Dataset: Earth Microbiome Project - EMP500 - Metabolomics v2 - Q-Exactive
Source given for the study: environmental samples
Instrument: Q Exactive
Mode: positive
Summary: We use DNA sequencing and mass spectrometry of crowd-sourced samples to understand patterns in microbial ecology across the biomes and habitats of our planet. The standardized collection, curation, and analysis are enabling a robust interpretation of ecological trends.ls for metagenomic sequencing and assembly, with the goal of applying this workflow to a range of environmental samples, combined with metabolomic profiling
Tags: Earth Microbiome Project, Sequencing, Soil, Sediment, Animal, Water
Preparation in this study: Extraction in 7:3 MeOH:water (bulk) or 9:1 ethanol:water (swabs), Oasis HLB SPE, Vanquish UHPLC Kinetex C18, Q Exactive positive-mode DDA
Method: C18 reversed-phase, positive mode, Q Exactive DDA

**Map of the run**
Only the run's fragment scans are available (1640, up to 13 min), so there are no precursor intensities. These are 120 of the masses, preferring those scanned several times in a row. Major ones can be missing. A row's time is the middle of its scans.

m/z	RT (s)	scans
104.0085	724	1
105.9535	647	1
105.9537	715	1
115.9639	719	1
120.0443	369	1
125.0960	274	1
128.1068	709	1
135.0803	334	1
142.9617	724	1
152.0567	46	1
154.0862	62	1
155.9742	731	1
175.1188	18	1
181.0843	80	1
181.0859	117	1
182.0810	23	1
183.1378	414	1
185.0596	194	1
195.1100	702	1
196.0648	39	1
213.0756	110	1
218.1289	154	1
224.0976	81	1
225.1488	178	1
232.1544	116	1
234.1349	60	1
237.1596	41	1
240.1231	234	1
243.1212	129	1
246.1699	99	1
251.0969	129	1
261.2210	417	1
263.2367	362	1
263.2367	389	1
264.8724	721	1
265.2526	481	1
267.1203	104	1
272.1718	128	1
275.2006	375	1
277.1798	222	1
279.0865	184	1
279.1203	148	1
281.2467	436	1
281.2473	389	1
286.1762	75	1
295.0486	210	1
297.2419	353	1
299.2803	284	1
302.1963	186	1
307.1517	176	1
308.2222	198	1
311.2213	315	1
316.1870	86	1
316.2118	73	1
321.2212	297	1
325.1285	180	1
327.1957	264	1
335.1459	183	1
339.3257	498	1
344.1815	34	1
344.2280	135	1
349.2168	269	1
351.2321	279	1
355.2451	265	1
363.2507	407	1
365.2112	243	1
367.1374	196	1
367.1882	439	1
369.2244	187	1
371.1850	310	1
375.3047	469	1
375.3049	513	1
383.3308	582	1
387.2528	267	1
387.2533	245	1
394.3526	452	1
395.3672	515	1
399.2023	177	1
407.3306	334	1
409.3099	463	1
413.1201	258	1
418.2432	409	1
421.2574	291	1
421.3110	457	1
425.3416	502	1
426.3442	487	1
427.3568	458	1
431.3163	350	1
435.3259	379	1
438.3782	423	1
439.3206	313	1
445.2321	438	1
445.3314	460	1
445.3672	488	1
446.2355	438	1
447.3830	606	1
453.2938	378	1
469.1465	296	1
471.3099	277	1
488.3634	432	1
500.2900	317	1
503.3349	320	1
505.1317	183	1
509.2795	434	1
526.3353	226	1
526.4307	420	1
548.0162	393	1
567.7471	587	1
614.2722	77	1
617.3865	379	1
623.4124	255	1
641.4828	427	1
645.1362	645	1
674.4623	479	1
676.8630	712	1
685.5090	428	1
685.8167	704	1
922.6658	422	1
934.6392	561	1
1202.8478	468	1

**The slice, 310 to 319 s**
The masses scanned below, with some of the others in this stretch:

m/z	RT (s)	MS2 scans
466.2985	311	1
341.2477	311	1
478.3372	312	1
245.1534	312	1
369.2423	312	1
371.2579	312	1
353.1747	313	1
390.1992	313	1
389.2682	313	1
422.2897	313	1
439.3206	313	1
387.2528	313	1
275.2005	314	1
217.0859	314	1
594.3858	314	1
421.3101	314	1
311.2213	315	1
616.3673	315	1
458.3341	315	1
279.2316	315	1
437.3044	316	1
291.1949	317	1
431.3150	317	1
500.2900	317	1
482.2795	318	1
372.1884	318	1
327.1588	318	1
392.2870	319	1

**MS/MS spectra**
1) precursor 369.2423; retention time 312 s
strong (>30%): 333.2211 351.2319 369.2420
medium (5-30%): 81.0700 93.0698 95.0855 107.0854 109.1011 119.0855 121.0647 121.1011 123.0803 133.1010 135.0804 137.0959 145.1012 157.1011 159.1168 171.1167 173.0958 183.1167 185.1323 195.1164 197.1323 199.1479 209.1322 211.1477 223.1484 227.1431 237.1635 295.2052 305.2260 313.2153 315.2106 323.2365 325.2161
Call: Composition C24H33O3+; not identified further. Class: Steroids and steroid derivatives.

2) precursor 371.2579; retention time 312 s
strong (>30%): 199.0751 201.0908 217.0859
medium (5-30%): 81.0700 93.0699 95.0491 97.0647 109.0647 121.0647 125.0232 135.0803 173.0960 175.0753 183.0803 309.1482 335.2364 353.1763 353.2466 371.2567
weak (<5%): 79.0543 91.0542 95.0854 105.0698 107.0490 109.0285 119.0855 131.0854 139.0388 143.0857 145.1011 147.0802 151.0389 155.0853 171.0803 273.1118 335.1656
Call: Composition C24H35O3+; not identified further.

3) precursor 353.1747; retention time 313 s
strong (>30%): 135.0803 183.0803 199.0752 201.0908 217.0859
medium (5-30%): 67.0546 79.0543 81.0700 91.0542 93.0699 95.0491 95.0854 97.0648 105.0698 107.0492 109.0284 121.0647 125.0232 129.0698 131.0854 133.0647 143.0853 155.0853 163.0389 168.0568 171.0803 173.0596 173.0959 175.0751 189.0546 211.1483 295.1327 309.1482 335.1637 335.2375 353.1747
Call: Tentative composition C22H25O4+.

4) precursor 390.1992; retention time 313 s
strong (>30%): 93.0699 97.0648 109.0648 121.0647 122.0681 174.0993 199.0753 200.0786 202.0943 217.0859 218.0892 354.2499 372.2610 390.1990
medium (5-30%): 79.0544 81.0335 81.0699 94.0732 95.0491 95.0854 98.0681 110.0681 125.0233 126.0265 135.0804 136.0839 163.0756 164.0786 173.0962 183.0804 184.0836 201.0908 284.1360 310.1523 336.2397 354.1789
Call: Tentative composition C22H29O6+. What was isolated is the M+1 isotope of that ion.

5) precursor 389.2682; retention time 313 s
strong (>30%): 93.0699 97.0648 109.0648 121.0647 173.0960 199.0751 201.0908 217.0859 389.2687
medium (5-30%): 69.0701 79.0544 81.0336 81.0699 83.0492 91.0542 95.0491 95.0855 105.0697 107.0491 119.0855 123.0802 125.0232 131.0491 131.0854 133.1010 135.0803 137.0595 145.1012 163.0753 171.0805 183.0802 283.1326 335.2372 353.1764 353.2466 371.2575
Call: Composition C24H37O4+; not identified further. Class: Steroids and steroid derivatives.

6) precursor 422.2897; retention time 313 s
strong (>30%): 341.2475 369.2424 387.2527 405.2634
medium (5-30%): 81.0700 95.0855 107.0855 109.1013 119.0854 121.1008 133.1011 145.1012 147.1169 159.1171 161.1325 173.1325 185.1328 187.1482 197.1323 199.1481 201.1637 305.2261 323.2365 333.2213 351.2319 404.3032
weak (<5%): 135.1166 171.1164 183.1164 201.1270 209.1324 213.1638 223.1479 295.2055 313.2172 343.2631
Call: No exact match. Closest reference: Dehydrocholic acid, CC(CCC(=O)O)C1CCC2C3C(=O)CC4CC(=O)CCC4(C)C3CC(=O)C12C ([M+NH4]+ 420.2744), shifted by +2.0157 (+H2). 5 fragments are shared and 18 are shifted. That gives C24H36O5 ([M+NH4]+). The scaffold is a hypothesis.

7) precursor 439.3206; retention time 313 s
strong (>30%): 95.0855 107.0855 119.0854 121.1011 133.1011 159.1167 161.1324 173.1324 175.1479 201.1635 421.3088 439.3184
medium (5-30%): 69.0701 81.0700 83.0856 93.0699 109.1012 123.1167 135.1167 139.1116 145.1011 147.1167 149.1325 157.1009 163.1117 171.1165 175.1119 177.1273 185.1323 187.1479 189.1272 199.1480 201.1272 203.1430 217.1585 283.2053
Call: Level 3: related to the [M+H]+ ion of Dehydroeburicoic acid, C=C(CCC(C(=O)O)C1CCC2(C)C3=CCC4C(C)(CCC(O)C4(C)C)C3=CCC12C)C(C)C, with -C2H6 (-30.0470 Da). 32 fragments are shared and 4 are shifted. So [M+H]+ of C29H42O3. The scaffold is a hypothesis.

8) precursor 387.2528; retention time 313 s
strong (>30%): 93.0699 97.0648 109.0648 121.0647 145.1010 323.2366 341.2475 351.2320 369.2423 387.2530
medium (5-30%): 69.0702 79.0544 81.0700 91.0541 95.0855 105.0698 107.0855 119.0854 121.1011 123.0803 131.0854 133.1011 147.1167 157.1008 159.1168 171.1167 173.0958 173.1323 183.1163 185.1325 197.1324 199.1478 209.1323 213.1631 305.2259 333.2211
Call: Elutes with scan 6, and together they fit one molecule, C24H36O5, as [M+NH4]+ there and [M+H-H2O]+ here. That would make the ion C24H35O4+.

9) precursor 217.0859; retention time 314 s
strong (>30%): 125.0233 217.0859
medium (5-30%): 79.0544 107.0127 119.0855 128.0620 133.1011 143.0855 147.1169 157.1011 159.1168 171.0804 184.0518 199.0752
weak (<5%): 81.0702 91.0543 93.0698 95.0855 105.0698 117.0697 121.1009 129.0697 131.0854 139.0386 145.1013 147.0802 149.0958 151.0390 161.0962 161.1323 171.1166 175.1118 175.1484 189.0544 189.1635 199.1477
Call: Composition C13H13O3+; not identified further.

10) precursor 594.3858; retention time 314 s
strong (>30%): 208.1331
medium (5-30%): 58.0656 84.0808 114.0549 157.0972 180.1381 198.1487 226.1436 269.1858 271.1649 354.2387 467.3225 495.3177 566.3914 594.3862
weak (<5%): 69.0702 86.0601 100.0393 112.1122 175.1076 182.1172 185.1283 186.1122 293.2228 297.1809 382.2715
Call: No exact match. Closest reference: 3-L-Valinedestruxin B, CCC(C)C1NC(=O)C2CCCN2C(=O)C(CC(C)C)OC(=O)CCNC(=O)C(C)N(C)C(=O)C(C(C)C)NC1=O ([M+H]+ 580.3705), shifted by +14.0157 (+CH2). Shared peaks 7, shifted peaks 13. That gives C30H51N5O7 ([M+H]+). Most simply one more CH2 (methylated form or homolog), position undetermined. The formula is firmer than the structure.

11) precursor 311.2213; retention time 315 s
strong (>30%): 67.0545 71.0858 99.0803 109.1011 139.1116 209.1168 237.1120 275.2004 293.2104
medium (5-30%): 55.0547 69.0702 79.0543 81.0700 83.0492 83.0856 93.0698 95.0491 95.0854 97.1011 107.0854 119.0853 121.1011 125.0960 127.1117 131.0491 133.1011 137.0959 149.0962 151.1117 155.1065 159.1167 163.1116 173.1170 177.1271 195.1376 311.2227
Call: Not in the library, but it fragments like FA 18:3;O offset by +15.9949 = +O. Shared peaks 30, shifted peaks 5. So [M+H]+ of C18H30O4. The link is tentative.

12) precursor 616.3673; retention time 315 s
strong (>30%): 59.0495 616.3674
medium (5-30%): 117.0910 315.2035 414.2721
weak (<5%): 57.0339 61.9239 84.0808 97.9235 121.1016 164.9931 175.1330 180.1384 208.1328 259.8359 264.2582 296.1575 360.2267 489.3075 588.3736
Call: Comes out with scan 10, and the two masses fit one molecule, C30H51N5O7, as [M+H]+ there and [M+Na]+ here. That would make the ion C30H51N5NaO7+.

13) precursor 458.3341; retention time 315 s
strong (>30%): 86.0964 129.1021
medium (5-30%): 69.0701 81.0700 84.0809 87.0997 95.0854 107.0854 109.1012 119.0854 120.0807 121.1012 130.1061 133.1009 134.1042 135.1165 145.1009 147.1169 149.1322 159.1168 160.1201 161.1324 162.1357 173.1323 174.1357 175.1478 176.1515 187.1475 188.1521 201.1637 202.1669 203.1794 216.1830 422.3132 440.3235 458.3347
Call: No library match. Formula candidates: C22H44N5O5+, score 0.57. If right, neutral C22H43N5O5, [M+H]+. Neutral losses: H2O to 440.3235, 2 H2O to 422.3132. Fragments with one fitting formula: 129.1021 C6H13N2O+, 95.0854 C7H11+, 86.0964 C5H12N+, 84.0809 C5H10N+, 69.0701 C5H9+. Possible markers: 86.0964 (leucine or isoleucine immonium), 84.0809 (lysine or pipecolate immonium).

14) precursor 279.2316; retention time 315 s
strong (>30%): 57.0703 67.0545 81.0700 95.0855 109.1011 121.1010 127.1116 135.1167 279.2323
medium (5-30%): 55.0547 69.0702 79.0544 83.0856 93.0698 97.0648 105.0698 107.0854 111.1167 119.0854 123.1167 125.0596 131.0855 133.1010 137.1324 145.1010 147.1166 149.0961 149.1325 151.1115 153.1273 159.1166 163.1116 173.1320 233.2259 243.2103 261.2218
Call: Composition C18H31O2+; not identified further.

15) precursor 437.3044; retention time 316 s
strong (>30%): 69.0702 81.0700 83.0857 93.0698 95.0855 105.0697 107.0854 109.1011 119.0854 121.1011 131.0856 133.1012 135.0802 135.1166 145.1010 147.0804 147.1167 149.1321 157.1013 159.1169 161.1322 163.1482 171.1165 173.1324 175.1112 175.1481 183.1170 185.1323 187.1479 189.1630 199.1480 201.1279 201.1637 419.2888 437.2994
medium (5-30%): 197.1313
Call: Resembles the [M+H-H2O]+ spectrum of enoxolone (CC1(C(=O)O)CCC2(C)CCC3(C)C(=CC(=O)C4C5(C)CCC(O)C(C)(C)C5CCC43C)C2C1, m/z 453.3363); the precursor differs by -CH4. (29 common, 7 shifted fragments) Ion formula C29H41O3+. The scaffold is a hypothesis.

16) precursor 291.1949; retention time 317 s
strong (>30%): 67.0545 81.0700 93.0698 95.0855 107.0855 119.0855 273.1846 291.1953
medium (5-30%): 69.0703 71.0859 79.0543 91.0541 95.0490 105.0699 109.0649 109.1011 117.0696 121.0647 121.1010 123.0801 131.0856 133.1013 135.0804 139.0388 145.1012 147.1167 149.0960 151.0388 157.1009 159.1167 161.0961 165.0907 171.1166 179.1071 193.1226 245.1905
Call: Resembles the [M+H-2H2O]+ spectrum of FA 18:2;O3 (m/z 293.2111); the precursor differs by -H2. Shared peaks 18, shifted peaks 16. Ion formula C18H27O3+. Treat the relationship as a lead only.

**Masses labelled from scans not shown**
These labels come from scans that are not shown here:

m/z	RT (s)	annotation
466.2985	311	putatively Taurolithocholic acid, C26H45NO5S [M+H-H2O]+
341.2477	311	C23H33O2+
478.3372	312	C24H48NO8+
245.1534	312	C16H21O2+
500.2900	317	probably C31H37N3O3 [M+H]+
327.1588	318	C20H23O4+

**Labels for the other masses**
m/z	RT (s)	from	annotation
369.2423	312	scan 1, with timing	probably [M+H-2H2O]+ of the molecule that gives 422.2897 (C24H36O5)
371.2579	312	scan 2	C24H35O3+
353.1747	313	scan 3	tentatively C22H25O4+
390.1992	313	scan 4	perhaps an isotope peak of C22H29O6+
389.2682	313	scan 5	C24H37O4+
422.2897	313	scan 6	probably C24H36O5 [M+NH4]+
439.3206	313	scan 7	probably C29H42O3 [M+H]+
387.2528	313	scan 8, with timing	probably [M+H-H2O]+ of the molecule that gives 422.2897 (C24H36O5)
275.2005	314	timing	probably [M+H-2H2O]+ of the molecule that gives 311.2213 (C18H30O4)
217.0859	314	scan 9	C13H13O3+
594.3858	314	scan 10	probably C30H51N5O7 [M+H]+
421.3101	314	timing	probably [M+H-H2O]+ of the molecule that gives 439.3206 (C29H42O3)
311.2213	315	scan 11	probably C18H30O4 [M+H]+
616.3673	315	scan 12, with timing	probably [M+Na]+ of the molecule that gives 594.3858 (C30H51N5O7)
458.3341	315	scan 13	unassigned
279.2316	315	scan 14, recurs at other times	C18H31O2+ (perhaps background, or a peak's tail)
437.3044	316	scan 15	C29H41O3+
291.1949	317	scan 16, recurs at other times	C18H27O3+ (perhaps background, or a peak's tail)
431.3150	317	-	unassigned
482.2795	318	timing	probably [M+H-H2O]+ of the molecule that gives 500.2900 (C31H37N3O3)
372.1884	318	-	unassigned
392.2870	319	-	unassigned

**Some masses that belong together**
- At 313 s, 3 masses probably come from one molecule, C24H36O5: 422.2897 [M+NH4]+, 387.2528 [M+H-H2O]+ and 369.2423 [M+H-2H2O]+.
- At 313 s, 2 masses probably come from one molecule, C29H42O3: 439.3206 [M+H]+ and 421.3101 [M+H-H2O]+.
- At 314 s, 2 masses probably come from one molecule, C30H51N5O7: 594.3858 [M+H]+ and 616.3673 [M+Na]+.
- At 315 s, 2 masses probably come from one molecule, C18H30O4: 311.2213 [M+H]+ and 275.2005 [M+H-2H2O]+.
- At 317 s, 2 masses probably come from one molecule, C31H37N3O3: 500.2900 [M+H]+ and 482.2795 [M+H-H2O]+.